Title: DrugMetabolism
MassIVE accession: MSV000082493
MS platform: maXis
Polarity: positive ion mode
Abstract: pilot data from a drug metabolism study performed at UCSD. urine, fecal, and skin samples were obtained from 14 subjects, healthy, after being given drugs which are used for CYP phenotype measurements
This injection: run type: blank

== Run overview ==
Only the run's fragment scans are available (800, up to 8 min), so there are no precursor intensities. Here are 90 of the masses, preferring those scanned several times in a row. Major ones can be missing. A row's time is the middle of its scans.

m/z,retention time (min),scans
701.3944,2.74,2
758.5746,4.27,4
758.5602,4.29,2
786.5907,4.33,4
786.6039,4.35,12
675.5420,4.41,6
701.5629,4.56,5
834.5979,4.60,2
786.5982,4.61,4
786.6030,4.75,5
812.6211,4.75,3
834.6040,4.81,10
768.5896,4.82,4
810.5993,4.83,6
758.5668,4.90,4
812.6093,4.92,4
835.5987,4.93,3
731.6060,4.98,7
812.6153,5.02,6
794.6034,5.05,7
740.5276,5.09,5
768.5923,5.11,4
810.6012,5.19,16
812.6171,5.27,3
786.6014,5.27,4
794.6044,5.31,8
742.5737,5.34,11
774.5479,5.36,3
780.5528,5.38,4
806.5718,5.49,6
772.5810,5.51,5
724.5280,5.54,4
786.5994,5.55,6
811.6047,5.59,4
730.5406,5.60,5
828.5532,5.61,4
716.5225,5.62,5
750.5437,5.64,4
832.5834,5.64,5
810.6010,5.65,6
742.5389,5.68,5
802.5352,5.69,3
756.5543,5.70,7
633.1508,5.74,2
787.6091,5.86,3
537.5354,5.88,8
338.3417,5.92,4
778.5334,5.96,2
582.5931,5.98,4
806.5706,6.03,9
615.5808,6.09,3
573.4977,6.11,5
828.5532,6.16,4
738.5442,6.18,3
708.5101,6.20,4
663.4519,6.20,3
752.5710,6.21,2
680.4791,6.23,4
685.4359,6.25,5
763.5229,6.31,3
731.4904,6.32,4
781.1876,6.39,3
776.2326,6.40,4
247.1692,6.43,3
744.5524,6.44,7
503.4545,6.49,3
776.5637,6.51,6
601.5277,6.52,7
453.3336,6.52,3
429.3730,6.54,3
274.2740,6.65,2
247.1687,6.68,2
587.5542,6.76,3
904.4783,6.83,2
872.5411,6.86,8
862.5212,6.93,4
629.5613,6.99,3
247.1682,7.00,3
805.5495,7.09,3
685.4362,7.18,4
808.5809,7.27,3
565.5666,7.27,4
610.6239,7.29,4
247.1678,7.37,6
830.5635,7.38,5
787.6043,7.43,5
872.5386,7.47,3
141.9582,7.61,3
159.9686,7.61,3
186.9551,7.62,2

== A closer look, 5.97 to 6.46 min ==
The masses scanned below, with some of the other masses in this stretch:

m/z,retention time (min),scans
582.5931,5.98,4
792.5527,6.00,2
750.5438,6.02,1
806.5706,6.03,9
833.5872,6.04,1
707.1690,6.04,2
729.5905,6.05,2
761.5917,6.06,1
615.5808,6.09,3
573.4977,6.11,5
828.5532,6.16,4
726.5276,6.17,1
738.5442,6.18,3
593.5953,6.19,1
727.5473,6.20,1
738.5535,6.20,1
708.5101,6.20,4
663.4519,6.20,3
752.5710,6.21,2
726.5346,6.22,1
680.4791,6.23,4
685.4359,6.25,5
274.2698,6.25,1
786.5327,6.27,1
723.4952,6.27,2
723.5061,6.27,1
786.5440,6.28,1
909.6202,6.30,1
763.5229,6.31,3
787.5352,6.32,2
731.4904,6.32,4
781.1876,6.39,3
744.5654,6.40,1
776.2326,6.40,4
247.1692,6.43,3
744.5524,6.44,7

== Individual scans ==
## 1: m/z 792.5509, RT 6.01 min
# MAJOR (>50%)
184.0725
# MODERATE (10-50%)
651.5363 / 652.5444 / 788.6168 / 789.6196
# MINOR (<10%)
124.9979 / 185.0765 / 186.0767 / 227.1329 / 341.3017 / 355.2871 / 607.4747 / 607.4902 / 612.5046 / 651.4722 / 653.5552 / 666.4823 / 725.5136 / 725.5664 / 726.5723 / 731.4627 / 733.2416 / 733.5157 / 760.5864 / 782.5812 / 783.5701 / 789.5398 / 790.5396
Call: The ion is C45H79NO8P+. Class: Glycerophospholipids.
Peak formulas, by exact mass:
  m/z 651.5363 C43H71O4+

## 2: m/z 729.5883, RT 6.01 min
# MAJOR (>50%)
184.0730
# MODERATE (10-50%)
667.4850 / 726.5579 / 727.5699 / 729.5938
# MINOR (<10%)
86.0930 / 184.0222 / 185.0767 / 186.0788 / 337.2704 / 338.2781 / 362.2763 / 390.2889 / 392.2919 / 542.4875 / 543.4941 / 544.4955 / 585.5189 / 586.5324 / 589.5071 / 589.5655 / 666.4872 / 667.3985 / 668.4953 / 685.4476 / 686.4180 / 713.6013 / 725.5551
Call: Fragments are those of a sphingomyelin. Mass fits SM 36:2;O2, C41H81N2O6P, as [M+H]+.

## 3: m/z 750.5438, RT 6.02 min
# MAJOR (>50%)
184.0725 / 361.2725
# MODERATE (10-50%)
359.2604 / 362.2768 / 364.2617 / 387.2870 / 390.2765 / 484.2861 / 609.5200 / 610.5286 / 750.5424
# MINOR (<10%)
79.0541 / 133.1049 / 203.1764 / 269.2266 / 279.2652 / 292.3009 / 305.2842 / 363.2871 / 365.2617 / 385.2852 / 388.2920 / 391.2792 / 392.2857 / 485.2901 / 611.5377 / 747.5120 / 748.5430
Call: The ion is C43H77NO7P+.
Peak formulas, by exact mass:
  m/z 750.5424 C43H77NO7P+ precursor
  m/z 611.5377 C41H71O3+
  m/z 610.5286 C37H73NO3P+
  m/z 387.2870 C25H39O3+
  m/z 363.2871 C23H39O3+
  m/z 361.2725 C23H37O3+
  m/z 305.2842 C21H37O+
  m/z 292.3009 C20H38N+
  m/z 269.2266 C20H29+
  m/z 203.1764 C15H23+
  m/z 79.0541 C6H7+

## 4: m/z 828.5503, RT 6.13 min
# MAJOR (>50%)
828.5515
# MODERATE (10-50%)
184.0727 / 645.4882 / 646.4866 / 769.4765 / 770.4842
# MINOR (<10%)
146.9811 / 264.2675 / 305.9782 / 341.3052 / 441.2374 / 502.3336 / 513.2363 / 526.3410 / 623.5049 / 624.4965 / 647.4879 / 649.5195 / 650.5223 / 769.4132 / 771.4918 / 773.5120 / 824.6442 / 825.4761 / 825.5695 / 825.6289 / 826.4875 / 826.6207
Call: The ion is C46H80NNaO8P+.
Peak formulas, by exact mass:
  m/z 828.5515 C46H80NNaO8P+ precursor
  m/z 771.4918 C43H73NaO8P+
  m/z 769.4765 C43H71NaO8P+
  m/z 513.2363 C27H39NaO6P+
  m/z 341.3052 C21H41O3+
  m/z 146.9811 C2H5NaO4P+

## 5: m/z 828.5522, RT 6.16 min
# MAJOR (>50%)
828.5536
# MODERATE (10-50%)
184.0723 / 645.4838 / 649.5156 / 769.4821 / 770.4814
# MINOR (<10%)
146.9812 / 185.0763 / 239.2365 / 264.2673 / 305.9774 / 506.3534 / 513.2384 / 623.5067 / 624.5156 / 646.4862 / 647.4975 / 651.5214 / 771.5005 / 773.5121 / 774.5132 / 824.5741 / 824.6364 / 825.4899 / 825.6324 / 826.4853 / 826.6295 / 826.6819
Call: Best ion formula, uncertain: C46H80NNaO8P+. Class: Glycerophospholipids.
Peak formulas, by exact mass:
  m/z 828.5536 C46H80NNaO8P+ precursor
  m/z 769.4821 C43H71NaO8P+
  m/z 239.2365 C16H31O+
  m/z 146.9812 C2H5NaO4P+

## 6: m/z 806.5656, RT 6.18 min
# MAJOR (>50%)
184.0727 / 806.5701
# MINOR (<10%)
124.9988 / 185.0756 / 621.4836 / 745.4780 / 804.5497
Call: [M+H]+ of PC 38:6, C46H80NO8P (rule-based lipid annotation).

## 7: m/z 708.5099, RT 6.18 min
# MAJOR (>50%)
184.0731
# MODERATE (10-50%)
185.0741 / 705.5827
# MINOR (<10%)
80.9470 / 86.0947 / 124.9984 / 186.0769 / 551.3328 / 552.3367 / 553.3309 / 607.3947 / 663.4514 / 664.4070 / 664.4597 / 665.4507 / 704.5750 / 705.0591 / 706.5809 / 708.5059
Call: Best ion formula, uncertain: C37H75NO9P+. Class: Glycerophospholipids.
Structure candidates for C37H75NO9P [M]+, most likely first:
  CCCCCCCCCCCCCCCC(=O)OCC(COP(=O)(O)OCC[N+](C)(C)C)OC(=O)CCCCCCCCCCCOC (9%)
  other (91%)
Peak formulas, by exact mass:
  m/z 708.5059 C37H75NO9P+ precursor
  m/z 663.4514 C35H68O9P+

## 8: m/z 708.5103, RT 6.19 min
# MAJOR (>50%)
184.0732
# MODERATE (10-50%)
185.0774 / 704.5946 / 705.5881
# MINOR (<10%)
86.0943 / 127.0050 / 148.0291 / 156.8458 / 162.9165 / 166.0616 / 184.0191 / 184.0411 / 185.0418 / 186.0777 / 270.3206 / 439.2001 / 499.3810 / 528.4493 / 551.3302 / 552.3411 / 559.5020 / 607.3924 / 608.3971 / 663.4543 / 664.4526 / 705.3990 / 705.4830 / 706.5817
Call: Best ion formula, uncertain: C37H75NO9P+. Class: Glycerophospholipids. This scan alone may not settle the call.
Structure candidates for C37H75NO9P [M]+, most likely first:
  CCCCCCCCCCCCCCCC(=O)OCC(COP(=O)(O)OCC[N+](C)(C)C)OC(=O)CCCCCCCCCCCOC (7%)
  other (93%)
Peak formulas, by exact mass:
  m/z 664.4526 C34H67NO9P+
  m/z 663.4543 C35H68O9P+
  m/z 607.3924 C31H60O9P+

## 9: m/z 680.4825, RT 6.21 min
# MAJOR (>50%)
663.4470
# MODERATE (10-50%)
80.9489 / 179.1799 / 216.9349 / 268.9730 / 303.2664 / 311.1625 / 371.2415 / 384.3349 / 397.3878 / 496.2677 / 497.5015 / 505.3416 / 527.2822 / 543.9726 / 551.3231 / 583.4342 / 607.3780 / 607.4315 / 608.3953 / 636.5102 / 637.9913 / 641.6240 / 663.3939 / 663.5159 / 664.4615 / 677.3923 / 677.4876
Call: Best ion formula, uncertain: C42H67NO4P+. This scan alone may not settle the call.

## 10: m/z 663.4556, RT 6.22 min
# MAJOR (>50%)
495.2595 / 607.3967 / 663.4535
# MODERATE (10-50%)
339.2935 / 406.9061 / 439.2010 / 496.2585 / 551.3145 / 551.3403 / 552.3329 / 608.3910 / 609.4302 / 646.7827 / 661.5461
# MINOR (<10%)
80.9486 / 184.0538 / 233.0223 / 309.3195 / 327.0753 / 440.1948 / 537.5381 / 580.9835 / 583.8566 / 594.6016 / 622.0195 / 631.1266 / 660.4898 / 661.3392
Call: Likely formula C42H63O4P ([M+H]+, ion C42H64O4P+).

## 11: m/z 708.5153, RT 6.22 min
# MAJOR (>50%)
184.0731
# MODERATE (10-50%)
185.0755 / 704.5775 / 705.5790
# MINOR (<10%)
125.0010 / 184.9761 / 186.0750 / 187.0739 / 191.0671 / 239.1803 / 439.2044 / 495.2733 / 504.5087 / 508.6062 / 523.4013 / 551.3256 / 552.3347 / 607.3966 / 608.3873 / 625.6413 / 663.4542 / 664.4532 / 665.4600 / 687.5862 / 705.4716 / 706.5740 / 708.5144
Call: Best ion formula, uncertain: C37H75NO9P+. Class: Glycerophospholipids. This scan alone may not settle the call.
Structure candidates for C37H75NO9P [M]+, most likely first:
  CCCCCCCCCCCCCCCC(=O)OCC(COP(=O)(O)OCC[N+](C)(C)C)OC(=O)CCCCCCCCCCCOC (7%)
  other (93%)
Peak formulas, by exact mass:
  m/z 708.5144 C37H75NO9P+ precursor
  m/z 664.4532 C34H67NO9P+
  m/z 663.4542 C35H68O9P+
  m/z 608.3873 C30H59NO9P+

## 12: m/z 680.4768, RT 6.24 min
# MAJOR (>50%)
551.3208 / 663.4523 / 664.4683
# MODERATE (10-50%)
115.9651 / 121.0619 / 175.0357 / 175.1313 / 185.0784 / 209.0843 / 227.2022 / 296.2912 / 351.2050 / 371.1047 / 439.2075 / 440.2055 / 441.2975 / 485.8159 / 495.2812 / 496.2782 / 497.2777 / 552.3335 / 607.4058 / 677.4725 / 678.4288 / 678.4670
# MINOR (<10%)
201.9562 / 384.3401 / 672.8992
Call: Comes out with scan 10, and together they fit one molecule, C42H63O4P, as [M+H]+ there and [M+NH4]+ here. That would make the ion C42H67NO4P+.
Peak formulas, by exact mass:
  m/z 663.4523 C42H64O4P+
  m/z 551.3208 C34H48O4P+
  m/z 497.2777 C30H42O4P+
  m/z 351.2050 C20H32O3P+
  m/z 296.2912 C19H38NO+

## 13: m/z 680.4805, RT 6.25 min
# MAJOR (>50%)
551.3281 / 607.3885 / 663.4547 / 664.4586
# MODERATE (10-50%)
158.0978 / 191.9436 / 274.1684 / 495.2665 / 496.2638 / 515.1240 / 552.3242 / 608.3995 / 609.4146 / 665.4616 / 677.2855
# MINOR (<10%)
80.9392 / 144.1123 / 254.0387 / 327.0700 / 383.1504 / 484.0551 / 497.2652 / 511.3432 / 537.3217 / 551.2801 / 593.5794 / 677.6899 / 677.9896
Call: Appears at about the same time as scan 10, and together they fit one molecule, C42H63O4P, as [M+H]+ there and [M+NH4]+ here. [M+NH4]+ of C42H63O4P, probably Tris(2,4-di-tert-butylphenyl)phosphate, CC(C)(C)c1ccc(OP(=O)(Oc2ccc(C(C)(C)C)cc2C(C)(C)C)Oc2ccc(C(C)(C)C)cc2C(C)(C)C)c(C(C)(C)C)c1.
Structure candidates for C42H63O4P [M+NH4]+, most likely first:
  Tris(2,4-di-tert-butylphenyl)phosphate, CC(C)(C)c1ccc(OP(=O)(Oc2ccc(C(C)(C)C)cc2C(C)(C)C)Oc2ccc(C(C)(C)C)cc2C(C)(C)C)c(C(C)(C)C)c1 (79%)
  other (21%)
Peak formulas, by exact mass:
  m/z 663.4547 C42H64O4P+
  m/z 607.3885 C38H56O4P+
  m/z 552.3242 C33H47NO4P+
  m/z 551.3281 C34H48O4P+
  m/z 496.2638 C29H39NO4P+
  m/z 495.2665 C30H40O4P+

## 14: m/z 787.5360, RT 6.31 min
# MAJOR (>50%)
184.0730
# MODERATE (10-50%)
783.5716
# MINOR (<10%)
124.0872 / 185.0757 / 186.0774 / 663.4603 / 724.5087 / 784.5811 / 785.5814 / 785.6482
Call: Best ion formula, uncertain: C42H77NO10P+. The selected precursor is its M+1 isotope peak.

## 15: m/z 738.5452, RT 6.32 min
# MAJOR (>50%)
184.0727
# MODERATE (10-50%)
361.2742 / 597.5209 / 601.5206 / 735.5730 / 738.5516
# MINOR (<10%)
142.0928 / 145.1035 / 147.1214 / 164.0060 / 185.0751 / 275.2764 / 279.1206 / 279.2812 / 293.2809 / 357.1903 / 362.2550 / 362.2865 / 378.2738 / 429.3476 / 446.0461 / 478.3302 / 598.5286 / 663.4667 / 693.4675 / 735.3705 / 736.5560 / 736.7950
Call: Best ion formula, uncertain: C42H77NO7P+.
Peak formulas, by exact mass:
  m/z 663.4667 C39H68O6P+
  m/z 601.5206 C39H69O4+
  m/z 598.5286 C36H73NO3P+
  m/z 597.5209 C40H69O3+
  m/z 478.3302 C24H49NO6P+
  m/z 429.3476 C25H50O3P+
  m/z 361.2742 C23H37O3+
  m/z 293.2809 C20H37O+

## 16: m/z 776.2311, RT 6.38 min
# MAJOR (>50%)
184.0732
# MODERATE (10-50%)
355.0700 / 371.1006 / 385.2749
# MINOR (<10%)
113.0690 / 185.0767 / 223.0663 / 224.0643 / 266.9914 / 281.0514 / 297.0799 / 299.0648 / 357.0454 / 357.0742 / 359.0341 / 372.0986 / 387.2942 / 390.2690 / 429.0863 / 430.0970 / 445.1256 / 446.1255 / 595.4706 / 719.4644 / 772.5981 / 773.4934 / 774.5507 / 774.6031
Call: Likely siloxane background ion. This scan alone may not settle the call.

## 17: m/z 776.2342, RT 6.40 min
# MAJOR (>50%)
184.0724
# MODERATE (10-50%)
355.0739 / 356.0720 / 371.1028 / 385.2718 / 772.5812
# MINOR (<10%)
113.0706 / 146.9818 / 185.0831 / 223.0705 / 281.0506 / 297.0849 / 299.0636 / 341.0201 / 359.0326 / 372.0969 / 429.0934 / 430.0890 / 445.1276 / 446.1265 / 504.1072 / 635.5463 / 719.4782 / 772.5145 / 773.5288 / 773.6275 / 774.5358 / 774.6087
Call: Likely siloxane background ion. This scan alone may not settle the call.

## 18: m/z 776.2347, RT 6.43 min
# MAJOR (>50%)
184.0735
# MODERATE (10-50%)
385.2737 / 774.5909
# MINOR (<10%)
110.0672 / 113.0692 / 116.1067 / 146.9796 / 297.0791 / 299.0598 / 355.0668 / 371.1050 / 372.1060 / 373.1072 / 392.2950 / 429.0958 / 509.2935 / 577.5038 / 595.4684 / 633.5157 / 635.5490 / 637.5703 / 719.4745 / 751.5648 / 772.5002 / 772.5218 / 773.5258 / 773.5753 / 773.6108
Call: Likely siloxane background ion. This scan alone may not settle the call.

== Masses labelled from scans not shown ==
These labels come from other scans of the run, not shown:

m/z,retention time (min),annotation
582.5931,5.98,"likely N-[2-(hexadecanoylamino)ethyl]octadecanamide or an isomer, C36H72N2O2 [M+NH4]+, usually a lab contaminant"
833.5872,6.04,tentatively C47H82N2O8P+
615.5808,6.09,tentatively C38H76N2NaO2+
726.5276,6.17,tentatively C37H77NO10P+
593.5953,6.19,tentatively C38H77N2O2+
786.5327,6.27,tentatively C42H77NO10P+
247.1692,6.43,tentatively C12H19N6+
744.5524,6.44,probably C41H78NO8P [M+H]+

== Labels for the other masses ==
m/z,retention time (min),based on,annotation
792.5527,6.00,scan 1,C45H79NO8P+
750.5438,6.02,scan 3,C43H77NO7P+
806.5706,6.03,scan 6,"PC 38:6, C46H80NO8P [M+H]+"
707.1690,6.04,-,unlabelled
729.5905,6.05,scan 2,"SM 36:2;O2, C41H81N2O6P [M+H]+"
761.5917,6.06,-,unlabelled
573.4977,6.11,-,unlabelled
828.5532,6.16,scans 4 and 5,C46H80NNaO8P+
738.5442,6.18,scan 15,tentatively C42H77NO7P+
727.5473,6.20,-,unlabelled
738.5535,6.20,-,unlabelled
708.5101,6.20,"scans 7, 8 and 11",tentatively C37H75NO9P+
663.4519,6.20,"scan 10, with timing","probably [M+H]+ of the molecule that gives 680.4791 (likely Tris(2,4-di-tert-butylphenyl)phosphate), usually a lab contaminant"
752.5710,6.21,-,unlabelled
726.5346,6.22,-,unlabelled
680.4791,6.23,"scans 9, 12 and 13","likely Tris(2,4-di-tert-butylphenyl)phosphate, C42H63O4P [M+NH4]+, usually a lab contaminant"
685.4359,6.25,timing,"probably [M+Na]+ of the molecule that gives 680.4791 (likely Tris(2,4-di-tert-butylphenyl)phosphate), usually a lab contaminant"
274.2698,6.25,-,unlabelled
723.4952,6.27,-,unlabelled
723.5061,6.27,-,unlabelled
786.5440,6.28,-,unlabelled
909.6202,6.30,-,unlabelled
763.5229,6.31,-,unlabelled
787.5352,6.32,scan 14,perhaps an isotope peak of C42H77NO10P+
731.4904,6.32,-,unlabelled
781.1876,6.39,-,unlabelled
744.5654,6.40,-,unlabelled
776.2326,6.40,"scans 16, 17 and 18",probably a siloxane background ion

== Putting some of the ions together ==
- At 6.23 min, 3 masses probably come from one molecule, likely Tris(2,4-di-tert-butylphenyl)phosphate (C42H63O4P), usually a lab contaminant: 680.4791 [M+NH4]+, 663.4519 [M+H]+ and 685.4359 [M+Na]+.